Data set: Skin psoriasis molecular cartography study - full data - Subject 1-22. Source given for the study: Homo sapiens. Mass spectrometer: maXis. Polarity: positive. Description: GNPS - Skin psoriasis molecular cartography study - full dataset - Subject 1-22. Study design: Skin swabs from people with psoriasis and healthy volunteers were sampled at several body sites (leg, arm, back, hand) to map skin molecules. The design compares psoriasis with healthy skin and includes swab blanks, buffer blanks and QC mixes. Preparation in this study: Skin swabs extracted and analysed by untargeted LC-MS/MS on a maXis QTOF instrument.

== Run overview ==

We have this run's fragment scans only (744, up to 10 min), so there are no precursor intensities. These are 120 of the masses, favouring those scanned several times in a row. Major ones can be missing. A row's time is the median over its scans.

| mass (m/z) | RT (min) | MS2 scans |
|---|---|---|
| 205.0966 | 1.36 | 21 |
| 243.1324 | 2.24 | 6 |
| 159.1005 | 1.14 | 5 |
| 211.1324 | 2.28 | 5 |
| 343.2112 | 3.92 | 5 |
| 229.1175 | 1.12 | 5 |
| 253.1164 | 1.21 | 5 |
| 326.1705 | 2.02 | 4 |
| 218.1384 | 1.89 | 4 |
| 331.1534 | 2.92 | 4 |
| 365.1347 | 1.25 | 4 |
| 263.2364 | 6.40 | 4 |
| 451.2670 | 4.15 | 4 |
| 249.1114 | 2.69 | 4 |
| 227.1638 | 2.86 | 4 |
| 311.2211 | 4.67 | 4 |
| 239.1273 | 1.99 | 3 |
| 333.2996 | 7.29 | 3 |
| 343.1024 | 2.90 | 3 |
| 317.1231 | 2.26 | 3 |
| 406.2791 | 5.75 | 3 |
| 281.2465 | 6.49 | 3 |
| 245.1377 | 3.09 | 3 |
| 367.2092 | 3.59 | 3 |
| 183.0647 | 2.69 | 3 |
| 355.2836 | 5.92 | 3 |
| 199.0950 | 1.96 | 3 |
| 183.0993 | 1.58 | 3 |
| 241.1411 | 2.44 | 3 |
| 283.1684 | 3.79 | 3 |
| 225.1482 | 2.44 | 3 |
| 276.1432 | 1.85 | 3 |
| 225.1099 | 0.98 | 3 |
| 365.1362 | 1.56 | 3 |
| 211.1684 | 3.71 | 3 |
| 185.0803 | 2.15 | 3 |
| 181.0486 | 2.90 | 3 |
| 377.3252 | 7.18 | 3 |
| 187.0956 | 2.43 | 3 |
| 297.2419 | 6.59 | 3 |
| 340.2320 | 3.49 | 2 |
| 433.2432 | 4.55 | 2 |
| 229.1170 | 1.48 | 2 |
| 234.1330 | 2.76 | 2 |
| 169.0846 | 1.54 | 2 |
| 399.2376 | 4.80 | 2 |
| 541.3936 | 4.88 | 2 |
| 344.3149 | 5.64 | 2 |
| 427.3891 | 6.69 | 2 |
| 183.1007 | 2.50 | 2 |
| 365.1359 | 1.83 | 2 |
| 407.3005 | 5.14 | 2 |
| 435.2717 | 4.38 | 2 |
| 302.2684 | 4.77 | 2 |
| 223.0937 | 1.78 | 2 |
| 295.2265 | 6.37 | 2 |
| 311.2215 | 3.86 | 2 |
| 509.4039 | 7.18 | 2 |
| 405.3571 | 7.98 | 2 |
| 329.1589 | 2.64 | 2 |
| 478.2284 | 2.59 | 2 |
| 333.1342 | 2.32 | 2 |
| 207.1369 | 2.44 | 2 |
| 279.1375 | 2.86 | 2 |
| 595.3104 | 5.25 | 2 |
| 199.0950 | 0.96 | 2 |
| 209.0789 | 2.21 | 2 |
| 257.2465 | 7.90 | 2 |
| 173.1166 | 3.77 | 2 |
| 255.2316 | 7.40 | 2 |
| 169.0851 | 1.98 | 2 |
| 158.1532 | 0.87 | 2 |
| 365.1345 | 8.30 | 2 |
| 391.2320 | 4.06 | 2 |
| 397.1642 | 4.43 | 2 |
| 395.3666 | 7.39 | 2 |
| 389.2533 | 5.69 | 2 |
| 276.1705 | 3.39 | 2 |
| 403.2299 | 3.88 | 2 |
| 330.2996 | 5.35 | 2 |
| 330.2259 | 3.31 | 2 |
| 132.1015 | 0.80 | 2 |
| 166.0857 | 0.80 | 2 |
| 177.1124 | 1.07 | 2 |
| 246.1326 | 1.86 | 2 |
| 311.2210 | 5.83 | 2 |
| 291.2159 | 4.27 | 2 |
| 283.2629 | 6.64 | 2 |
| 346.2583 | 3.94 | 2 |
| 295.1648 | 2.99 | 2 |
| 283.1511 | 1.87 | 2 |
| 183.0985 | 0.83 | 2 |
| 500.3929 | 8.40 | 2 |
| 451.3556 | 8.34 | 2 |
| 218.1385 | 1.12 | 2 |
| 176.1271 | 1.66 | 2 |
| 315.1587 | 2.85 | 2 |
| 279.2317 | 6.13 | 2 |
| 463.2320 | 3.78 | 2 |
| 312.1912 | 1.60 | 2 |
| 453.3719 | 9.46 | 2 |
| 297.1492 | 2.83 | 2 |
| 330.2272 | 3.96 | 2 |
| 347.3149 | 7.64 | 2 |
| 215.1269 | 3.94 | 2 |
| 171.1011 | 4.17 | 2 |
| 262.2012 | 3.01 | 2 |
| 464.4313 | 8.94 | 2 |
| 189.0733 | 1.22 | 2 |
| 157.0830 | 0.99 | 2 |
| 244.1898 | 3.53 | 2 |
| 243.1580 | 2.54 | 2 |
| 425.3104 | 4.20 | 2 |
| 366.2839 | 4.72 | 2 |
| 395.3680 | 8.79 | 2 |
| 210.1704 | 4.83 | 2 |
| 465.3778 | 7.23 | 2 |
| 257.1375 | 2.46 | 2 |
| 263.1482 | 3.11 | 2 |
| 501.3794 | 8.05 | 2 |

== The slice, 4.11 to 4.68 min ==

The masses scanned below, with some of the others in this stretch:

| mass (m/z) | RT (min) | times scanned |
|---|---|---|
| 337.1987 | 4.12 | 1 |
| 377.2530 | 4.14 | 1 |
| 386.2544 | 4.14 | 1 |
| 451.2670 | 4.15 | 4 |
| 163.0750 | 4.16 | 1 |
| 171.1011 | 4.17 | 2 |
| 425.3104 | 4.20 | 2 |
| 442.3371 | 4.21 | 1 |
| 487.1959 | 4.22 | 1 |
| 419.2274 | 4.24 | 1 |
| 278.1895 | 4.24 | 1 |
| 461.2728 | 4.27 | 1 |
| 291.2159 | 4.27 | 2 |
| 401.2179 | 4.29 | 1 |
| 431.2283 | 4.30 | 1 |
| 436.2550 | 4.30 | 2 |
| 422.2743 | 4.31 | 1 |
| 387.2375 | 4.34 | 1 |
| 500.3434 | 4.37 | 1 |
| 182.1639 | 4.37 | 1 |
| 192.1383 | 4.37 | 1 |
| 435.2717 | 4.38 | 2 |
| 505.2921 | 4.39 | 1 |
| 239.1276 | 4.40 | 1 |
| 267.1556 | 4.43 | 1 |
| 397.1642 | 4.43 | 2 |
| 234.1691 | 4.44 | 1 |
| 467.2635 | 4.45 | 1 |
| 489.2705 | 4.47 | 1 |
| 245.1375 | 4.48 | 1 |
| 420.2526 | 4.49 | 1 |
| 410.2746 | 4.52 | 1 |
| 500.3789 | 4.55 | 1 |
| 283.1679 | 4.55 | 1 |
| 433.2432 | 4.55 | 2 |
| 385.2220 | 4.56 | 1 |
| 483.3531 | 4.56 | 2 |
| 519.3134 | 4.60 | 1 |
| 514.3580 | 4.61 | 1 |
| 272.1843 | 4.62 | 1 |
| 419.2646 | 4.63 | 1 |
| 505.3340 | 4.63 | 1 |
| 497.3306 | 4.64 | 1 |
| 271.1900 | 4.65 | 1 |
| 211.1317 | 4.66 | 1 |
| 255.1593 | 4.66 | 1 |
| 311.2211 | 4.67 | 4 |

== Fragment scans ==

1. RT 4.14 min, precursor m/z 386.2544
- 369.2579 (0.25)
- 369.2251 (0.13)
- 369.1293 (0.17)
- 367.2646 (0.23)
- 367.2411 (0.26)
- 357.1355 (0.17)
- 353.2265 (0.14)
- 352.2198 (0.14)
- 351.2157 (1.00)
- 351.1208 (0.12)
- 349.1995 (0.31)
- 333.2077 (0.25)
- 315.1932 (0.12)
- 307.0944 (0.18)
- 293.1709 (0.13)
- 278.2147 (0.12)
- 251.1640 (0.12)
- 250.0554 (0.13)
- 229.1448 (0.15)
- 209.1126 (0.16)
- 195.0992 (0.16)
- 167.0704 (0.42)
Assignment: Best ion formula, uncertain: C20H36NO6+.

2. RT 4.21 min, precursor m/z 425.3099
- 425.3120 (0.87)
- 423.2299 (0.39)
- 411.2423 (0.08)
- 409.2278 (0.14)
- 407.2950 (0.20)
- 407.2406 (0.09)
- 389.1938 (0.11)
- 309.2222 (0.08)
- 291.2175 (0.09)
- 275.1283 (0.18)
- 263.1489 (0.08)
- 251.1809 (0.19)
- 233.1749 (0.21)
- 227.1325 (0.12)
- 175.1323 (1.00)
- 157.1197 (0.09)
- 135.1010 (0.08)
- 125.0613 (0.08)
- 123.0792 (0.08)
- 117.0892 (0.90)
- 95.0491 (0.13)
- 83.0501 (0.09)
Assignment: Likely PPG (7), CC(O)COC(C)COC(C)COC(C)COC(C)COC(C)COC(C)CO (C21H44O8, [M+H]+).

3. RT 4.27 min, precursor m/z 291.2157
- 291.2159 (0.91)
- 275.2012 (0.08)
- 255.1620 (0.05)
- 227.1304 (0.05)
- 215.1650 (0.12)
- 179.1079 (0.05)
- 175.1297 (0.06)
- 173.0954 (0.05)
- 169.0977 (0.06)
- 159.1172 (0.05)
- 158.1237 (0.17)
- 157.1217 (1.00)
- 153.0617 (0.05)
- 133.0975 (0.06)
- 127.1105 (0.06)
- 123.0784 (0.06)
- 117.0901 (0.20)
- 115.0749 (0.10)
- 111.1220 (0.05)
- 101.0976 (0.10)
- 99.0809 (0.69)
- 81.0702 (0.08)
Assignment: Likely formula C15H30O5 ([M+H]+, ion C15H31O5+).
Peaks:
- m/z 81.0702 C6H9+
- m/z 99.0809 C6H11O+ (C9H20O4 lost)
- m/z 115.0749 C6H11O2+ (C9H20O3 lost)
- m/z 117.0901 C6H13O2+ (C9H18O3 lost)
- m/z 127.1105 C8H15O+ (C7H16O4 lost)
- m/z 157.1217 C9H17O2+ (C6H14O3 lost)
- m/z 159.1172 C12H15+
- m/z 215.1650 C12H23O3+ (C3H8O2 lost)
- m/z 291.2159 C15H31O5+ precursor

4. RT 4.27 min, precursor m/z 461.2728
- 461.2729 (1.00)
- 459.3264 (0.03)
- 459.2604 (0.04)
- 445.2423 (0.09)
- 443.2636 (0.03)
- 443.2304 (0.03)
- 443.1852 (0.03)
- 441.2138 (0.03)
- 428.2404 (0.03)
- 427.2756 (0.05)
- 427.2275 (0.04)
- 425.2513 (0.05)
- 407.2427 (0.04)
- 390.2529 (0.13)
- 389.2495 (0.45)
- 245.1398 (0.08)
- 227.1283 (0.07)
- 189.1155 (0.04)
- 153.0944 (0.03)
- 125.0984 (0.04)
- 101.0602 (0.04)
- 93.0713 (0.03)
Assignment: Best ion formula, uncertain: C21H42NaO9+. This ion alone may not settle the call.
Peaks:
- m/z 101.0602 C5H9O2+
- m/z 227.1283 C12H19O4+
- m/z 445.2423 C20H38NaO9+ (CH4 lost)
- m/z 461.2729 C21H42NaO9+ precursor

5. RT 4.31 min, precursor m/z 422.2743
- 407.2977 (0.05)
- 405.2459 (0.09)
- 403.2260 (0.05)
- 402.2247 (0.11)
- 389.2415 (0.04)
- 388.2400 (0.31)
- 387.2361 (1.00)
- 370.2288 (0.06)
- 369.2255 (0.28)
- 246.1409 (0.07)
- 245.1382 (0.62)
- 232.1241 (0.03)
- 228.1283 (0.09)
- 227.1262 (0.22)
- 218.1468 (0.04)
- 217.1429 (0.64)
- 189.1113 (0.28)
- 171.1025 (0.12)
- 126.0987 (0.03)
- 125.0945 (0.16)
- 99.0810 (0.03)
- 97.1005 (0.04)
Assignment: Best ion formula, uncertain: C20H40NO8+.
Peaks:
- m/z 97.1005 C7H13+
- m/z 125.0945 C8H13O+
- m/z 171.1025 C12H13N+•
- m/z 189.1113 C9H17O4+
- m/z 217.1429 C11H21O4+
- m/z 227.1262 C12H19O4+
- m/z 245.1382 C12H21O5+ (C8H19NO3 lost)
- m/z 369.2255 C20H33O6+ (2 H2O + NH3 lost)
- m/z 387.2361 C20H35O7+ (H2O + NH3 lost)
- m/z 405.2459 C20H37O8+ (NH3 lost)

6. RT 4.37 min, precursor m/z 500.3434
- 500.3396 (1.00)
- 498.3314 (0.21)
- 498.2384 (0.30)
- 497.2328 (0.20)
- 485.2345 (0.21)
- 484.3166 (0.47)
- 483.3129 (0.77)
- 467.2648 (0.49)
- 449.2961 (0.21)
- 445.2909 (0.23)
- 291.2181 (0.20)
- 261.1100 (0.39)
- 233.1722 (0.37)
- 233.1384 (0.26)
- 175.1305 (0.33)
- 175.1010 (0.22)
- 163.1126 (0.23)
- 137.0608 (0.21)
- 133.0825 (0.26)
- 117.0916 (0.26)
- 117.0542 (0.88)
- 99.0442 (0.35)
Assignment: Best ion formula, uncertain: C23H50NO10+. This ion alone may not settle the call.

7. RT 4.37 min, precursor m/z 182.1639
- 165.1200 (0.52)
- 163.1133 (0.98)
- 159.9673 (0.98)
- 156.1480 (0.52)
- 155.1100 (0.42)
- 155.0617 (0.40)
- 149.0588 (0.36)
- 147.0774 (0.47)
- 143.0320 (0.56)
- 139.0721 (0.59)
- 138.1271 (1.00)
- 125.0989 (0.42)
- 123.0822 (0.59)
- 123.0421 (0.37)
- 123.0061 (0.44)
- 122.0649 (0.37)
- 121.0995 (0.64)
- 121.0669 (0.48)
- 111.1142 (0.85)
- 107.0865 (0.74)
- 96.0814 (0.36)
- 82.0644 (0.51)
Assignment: Best ion formula, uncertain: C10H20N3+. This scan alone may not settle the call.

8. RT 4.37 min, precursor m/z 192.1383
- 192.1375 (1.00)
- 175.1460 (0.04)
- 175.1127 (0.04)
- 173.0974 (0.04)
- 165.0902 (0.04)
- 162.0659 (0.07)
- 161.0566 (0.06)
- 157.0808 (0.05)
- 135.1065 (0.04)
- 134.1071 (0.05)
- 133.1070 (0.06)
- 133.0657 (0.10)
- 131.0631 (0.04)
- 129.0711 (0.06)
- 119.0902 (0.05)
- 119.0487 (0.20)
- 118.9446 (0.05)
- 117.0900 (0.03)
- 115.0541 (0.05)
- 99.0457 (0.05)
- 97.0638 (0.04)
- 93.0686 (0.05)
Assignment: Ion formula C12H18NO+; adduct and structure open.

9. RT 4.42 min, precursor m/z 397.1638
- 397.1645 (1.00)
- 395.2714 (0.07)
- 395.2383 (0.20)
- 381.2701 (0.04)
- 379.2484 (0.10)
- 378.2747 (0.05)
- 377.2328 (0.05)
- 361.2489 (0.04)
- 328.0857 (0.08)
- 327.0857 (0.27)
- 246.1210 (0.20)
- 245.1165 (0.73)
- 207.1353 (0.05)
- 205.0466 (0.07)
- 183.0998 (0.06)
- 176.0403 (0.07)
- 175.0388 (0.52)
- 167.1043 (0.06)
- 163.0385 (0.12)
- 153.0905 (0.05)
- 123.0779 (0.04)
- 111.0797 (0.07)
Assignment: Best ion formula, uncertain: C23H25O6+. This scan alone may not settle the call.
Peaks:
- m/z 111.0797 C7H11O+
- m/z 153.0905 C9H13O2+
- m/z 163.0385 C9H7O3+
- m/z 175.0388 C10H7O3+
- m/z 183.0998 C10H15O3+
- m/z 245.1165 C15H17O3+ (C8H8O3 lost)
- m/z 327.0857 C18H15O6+ (C5H10 lost)
- m/z 397.1645 C23H25O6+ precursor

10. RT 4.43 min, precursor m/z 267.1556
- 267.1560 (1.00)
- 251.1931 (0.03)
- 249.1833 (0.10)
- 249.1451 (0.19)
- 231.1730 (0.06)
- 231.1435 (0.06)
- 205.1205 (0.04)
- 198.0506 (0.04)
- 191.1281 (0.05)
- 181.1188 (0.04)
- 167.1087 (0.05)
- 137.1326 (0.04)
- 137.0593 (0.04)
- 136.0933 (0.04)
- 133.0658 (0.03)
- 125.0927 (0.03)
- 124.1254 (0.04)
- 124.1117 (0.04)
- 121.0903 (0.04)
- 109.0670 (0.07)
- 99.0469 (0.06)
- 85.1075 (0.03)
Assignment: Best ion formula, uncertain: C13H24NaO4+. This scan alone may not settle the call.

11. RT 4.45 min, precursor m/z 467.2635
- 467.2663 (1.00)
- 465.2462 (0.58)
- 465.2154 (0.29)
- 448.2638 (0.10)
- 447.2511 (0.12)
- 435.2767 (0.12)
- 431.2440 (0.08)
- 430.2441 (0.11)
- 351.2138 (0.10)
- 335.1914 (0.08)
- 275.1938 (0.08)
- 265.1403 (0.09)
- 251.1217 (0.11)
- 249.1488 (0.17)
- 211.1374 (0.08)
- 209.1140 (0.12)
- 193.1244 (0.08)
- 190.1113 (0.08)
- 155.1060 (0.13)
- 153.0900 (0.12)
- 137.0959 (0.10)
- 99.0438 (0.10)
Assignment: Best ion formula, uncertain: C25H39O8+.

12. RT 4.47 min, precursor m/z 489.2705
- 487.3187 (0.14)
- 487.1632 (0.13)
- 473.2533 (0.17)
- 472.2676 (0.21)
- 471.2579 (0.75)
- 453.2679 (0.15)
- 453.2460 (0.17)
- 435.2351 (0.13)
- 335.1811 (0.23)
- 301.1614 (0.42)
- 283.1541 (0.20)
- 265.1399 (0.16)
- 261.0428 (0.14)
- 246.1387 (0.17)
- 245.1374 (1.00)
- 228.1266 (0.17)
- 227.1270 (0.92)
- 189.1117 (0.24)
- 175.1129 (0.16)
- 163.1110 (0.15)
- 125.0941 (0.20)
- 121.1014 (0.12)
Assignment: Best ion formula, uncertain: C24H41O10+.
Peaks:
- m/z 121.1014 C9H13+
- m/z 163.1110 C11H15O+
- m/z 189.1117 C9H17O4+
- m/z 227.1270 C12H19O4+
- m/z 245.1374 C12H21O5+
- m/z 283.1541 C15H23O5+
- m/z 301.1614 C15H25O6+ (C9H16O4 lost)
- m/z 435.2351 C24H35O7+ (3 H2O lost)
- m/z 453.2460 C24H37O8+ (2 H2O lost)
- m/z 471.2579 C24H39O9+ (H2O lost)
- m/z 472.2676 C24H40O9+•

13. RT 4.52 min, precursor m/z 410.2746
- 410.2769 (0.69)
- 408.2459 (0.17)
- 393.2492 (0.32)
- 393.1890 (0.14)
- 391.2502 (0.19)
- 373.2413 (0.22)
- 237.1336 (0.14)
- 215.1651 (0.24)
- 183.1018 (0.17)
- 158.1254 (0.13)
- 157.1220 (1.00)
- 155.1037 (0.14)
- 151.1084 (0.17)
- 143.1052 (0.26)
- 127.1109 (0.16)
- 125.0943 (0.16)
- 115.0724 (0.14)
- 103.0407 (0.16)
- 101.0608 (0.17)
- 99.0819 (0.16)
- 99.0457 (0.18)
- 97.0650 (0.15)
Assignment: Ion formula C19H40NO8+; adduct and structure open. This scan alone may not settle the call.

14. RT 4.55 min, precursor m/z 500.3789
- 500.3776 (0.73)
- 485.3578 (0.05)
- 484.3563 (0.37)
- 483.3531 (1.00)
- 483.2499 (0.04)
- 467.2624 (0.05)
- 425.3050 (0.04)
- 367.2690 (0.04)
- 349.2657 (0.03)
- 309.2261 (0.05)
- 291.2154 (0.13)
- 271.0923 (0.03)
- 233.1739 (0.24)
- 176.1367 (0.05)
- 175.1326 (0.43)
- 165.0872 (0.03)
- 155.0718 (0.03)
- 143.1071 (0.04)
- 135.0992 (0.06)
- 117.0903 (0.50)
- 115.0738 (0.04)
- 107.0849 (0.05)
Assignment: [M+NH4]+ of C24H50O9; probably PPG (8), CC(O)COC(C)COC(C)COC(C)COC(C)COC(C)COC(C)COC(C)CO or a near isomer.
Ranked candidates for C24H50O9 [M+NH4]+:
- PPG (8), CC(O)COC(C)COC(C)COC(C)COC(C)COC(C)COC(C)COC(C)CO 35%
- CC(O)COC(C)COC(C)COC(C)COCC(C)OCC(C)OCC(C)OCC(C)O 8%
- OCCCOCCCOCCCOCCCOCCCOCCCOCCCOCCCO 4%
- other 53%
Peaks:
- m/z 107.0849 C8H11+
- m/z 115.0738 C6H11O2+
- m/z 117.0903 C6H13O2+
- m/z 175.1326 C9H19O3+
- m/z 233.1739 C12H25O4+
- m/z 309.2261 C15H33O6+ (C9H21NO3 lost)
- m/z 367.2690 C18H39O7+ (C6H15NO2 lost)
- m/z 483.3531 C24H51O9+ (NH3 lost)
- m/z 500.3776 C24H54NO9+ precursor

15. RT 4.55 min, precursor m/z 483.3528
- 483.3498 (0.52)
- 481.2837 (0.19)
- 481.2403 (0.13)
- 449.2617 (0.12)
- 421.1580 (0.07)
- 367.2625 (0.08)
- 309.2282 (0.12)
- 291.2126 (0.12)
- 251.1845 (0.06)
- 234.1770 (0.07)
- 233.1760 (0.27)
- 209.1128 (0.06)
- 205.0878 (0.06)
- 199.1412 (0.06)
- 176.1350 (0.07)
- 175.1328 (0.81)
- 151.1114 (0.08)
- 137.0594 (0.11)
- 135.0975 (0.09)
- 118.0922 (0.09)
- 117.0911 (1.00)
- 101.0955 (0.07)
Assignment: Appears at about the same time as scan 14, and together they fit one molecule, C24H50O9, as [M+NH4]+ there and [M+H]+ here. Likely PPG (8), CC(O)COC(C)COC(C)COC(C)COC(C)COC(C)COC(C)COC(C)CO (C24H50O9, [M+H]+). Likely class: Organooxygen compounds.
Ranked candidates for C24H50O9 [M+H]+:
- PPG (8), CC(O)COC(C)COC(C)COC(C)COC(C)COC(C)COC(C)COC(C)CO 83%
- CC(O)COC(C)COC(C)COC(C)COCC(C)OCC(C)OCC(C)OCC(C)O 4%
- other 13%
Peaks:
- m/z 101.0955 C6H13O+
- m/z 117.0911 C6H13O2+
- m/z 137.0594 C8H9O2+
- m/z 151.1114 C10H15O+
- m/z 175.1328 C9H19O3+
- m/z 251.1845 C12H27O5+
- m/z 309.2282 C15H33O6+ (C9H18O3 lost)
- m/z 483.3498 C24H51O9+ precursor

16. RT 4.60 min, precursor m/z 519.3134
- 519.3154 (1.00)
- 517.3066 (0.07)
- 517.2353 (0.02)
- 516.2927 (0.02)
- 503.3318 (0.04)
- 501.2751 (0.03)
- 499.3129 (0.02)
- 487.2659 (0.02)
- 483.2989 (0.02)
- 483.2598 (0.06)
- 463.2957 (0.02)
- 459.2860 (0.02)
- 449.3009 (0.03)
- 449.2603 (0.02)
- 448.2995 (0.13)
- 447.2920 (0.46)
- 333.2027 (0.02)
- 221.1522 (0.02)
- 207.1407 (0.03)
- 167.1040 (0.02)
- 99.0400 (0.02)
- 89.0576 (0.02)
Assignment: Likely formula C24H48O10 ([M+Na]+, ion C24H48NaO10+). This ion alone may not settle the call.

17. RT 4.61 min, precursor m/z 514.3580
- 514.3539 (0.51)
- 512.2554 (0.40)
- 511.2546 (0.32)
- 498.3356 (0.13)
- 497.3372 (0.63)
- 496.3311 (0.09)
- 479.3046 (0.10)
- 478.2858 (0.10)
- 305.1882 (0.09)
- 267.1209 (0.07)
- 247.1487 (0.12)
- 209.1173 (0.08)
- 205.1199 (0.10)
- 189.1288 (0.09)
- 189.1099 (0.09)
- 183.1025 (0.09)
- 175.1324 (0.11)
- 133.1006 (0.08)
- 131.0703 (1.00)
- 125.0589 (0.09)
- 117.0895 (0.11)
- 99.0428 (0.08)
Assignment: Comes out with scan 16, and the two masses fit one molecule, C24H48O10, as [M+Na]+ there and [M+NH4]+ here. That would make the ion C24H52NO10+.
Peaks:
- m/z 99.0428 C5H7O2+
- m/z 117.0895 C6H13O2+
- m/z 125.0589 C7H9O2+
- m/z 131.0703 C6H11O3+
- m/z 133.1006 C10H13+
- m/z 175.1324 C9H19O3+
- m/z 209.1173 C12H17O3+
- m/z 247.1487 C19H19+
- m/z 267.1209 C14H19O5+
- m/z 514.3539 C24H52NO10+ precursor

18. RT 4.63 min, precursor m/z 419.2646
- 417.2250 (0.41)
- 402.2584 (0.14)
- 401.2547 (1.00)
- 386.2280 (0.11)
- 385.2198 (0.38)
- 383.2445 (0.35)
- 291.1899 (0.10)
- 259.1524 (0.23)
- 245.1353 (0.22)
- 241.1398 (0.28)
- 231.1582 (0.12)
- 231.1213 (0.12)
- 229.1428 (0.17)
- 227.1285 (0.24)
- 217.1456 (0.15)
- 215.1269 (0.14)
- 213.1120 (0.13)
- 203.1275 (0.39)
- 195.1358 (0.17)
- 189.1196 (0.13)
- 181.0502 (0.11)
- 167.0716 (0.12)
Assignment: Losses from the precursor: H2O to 401.2547, 2 H2O to 383.2445.

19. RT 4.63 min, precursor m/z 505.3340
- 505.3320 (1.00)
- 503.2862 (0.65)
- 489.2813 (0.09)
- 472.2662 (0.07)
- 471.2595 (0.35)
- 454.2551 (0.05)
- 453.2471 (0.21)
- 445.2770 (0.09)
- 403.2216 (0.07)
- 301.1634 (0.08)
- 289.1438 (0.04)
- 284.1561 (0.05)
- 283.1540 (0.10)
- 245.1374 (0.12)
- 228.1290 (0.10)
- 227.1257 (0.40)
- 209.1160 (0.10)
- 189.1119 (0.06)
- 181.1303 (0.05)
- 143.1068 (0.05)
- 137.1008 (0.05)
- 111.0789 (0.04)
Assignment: Ion formula C24H50NaO9+; adduct and structure open. This ion alone may not settle the call.

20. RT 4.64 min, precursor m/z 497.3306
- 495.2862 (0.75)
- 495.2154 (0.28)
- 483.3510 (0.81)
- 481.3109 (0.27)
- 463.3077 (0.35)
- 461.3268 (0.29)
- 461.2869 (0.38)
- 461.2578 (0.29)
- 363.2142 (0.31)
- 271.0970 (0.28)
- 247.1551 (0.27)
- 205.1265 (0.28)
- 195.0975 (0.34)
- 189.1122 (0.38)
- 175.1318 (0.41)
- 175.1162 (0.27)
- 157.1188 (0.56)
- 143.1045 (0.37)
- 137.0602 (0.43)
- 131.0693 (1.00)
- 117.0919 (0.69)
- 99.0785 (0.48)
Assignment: Elutes with scan 16, and the two masses fit one molecule, C24H48O10, as [M+Na]+ there and [M+H]+ here. So this ion is probably C24H49O10+.

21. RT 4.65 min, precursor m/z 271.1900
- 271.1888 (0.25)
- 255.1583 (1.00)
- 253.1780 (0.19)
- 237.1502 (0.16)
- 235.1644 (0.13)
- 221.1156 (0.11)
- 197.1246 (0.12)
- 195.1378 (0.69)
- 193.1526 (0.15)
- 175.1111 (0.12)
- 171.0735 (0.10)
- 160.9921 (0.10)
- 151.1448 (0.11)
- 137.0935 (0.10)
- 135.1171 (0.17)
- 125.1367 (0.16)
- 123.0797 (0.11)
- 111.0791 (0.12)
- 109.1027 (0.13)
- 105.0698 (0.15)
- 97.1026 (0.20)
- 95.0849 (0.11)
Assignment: Ion formula C15H27O4+; adduct and structure open.
Peaks:
- m/z 95.0849 C7H11+ (C8H16O4 lost)
- m/z 105.0698 C8H9+
- m/z 111.0791 C7H11O+ (C8H16O3 lost)
- m/z 123.0797 C8H11O+ (C7H16O3 lost)
- m/z 135.1171 C10H15+ (C5H12O4 lost)
- m/z 175.1111 C12H15O+
- m/z 195.1378 C12H19O2+ (C3H8O2 lost)
- m/z 253.1780 C15H25O3+ (H2O lost)
- m/z 255.1583 C14H23O4+ (CH4 lost)
- m/z 271.1888 C15H27O4+ precursor

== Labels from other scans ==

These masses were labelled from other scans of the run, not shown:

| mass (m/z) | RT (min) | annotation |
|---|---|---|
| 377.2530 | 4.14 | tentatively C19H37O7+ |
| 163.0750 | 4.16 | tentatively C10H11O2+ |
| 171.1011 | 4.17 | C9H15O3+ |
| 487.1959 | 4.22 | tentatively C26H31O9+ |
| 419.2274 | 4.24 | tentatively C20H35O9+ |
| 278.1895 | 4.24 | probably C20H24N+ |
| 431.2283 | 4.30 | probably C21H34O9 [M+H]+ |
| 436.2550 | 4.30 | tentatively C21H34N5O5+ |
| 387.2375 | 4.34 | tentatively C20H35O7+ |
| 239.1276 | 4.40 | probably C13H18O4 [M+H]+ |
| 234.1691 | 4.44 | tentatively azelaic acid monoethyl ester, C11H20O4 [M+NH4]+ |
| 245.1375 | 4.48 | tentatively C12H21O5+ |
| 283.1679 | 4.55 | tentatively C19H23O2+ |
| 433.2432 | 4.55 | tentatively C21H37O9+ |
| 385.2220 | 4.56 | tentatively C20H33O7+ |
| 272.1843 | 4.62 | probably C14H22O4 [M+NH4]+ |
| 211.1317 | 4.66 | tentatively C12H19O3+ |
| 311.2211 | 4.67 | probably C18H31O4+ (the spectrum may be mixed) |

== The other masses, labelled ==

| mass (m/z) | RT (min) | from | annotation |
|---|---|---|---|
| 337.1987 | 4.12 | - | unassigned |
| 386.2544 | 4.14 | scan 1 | tentatively C20H36NO6+ |
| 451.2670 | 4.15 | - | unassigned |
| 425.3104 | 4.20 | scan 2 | likely PPG (7), C21H44O8 [M+H]+, usually a lab contaminant |
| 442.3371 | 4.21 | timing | probably [M+NH4]+ of the molecule that gives 425.3104 (likely PPG (7)), usually a lab contaminant |
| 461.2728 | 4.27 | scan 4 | tentatively C21H42NaO9+ |
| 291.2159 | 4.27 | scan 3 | probably C15H30O5 [M+H]+ |
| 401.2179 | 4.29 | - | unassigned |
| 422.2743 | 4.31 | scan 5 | tentatively C20H40NO8+ |
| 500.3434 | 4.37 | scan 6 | tentatively C23H50NO10+ |
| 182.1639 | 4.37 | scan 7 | tentatively C10H20N3+ |
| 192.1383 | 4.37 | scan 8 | probably C12H18NO+ |
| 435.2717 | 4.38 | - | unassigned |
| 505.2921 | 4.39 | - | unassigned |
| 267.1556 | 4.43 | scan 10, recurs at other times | tentatively C13H24NaO4+ (perhaps background, or a peak's tail) |
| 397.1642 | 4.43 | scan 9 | tentatively C23H25O6+ |
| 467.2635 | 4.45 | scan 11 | tentatively C25H39O8+ |
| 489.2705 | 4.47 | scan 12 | tentatively C24H41O10+ |
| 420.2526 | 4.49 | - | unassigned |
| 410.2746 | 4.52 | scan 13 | probably C19H40NO8+ |
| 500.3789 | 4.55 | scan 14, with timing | probably [M+NH4]+ of the molecule that gives 483.3531 (likely PPG (8)), usually a lab contaminant |
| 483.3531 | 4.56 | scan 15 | likely PPG (8), C24H50O9 [M+H]+, usually a lab contaminant |
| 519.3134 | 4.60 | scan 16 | probably C24H48O10 [M+Na]+ |
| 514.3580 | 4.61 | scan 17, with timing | probably [M+NH4]+ of the molecule that gives 519.3134 (C24H48O10) |
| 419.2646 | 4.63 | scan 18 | unassigned |
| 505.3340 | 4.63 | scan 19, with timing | probably [M+Na]+ of the molecule that gives 483.3531 (likely PPG (8)), usually a lab contaminant |
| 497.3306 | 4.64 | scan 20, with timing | probably [M+H]+ of the molecule that gives 519.3134 (C24H48O10) |
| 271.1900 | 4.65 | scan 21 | C15H27O4+ |
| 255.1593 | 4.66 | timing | probably [M+H]+ of the molecule that gives 272.1843 (C14H22O4) |

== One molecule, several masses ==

- At 4.20 min, 2 masses probably come from one molecule, likely PPG (7) (C21H44O8), usually a lab contaminant: 425.3104 [M+H]+ and 442.3371 [M+NH4]+.
- At 4.56 min, 3 masses probably come from one molecule, likely PPG (8) (C24H50O9), usually a lab contaminant: 483.3531 [M+H]+, 505.3340 [M+Na]+ and 500.3789 [M+NH4]+.
- At 4.60 min, 3 masses probably come from one molecule, C24H48O10: 519.3134 [M+Na]+, 497.3306 [M+H]+ and 514.3580 [M+NH4]+.
- At 4.62 min, 2 masses probably come from one molecule, C14H22O4: 272.1843 [M+NH4]+ and 255.1593 [M+H]+.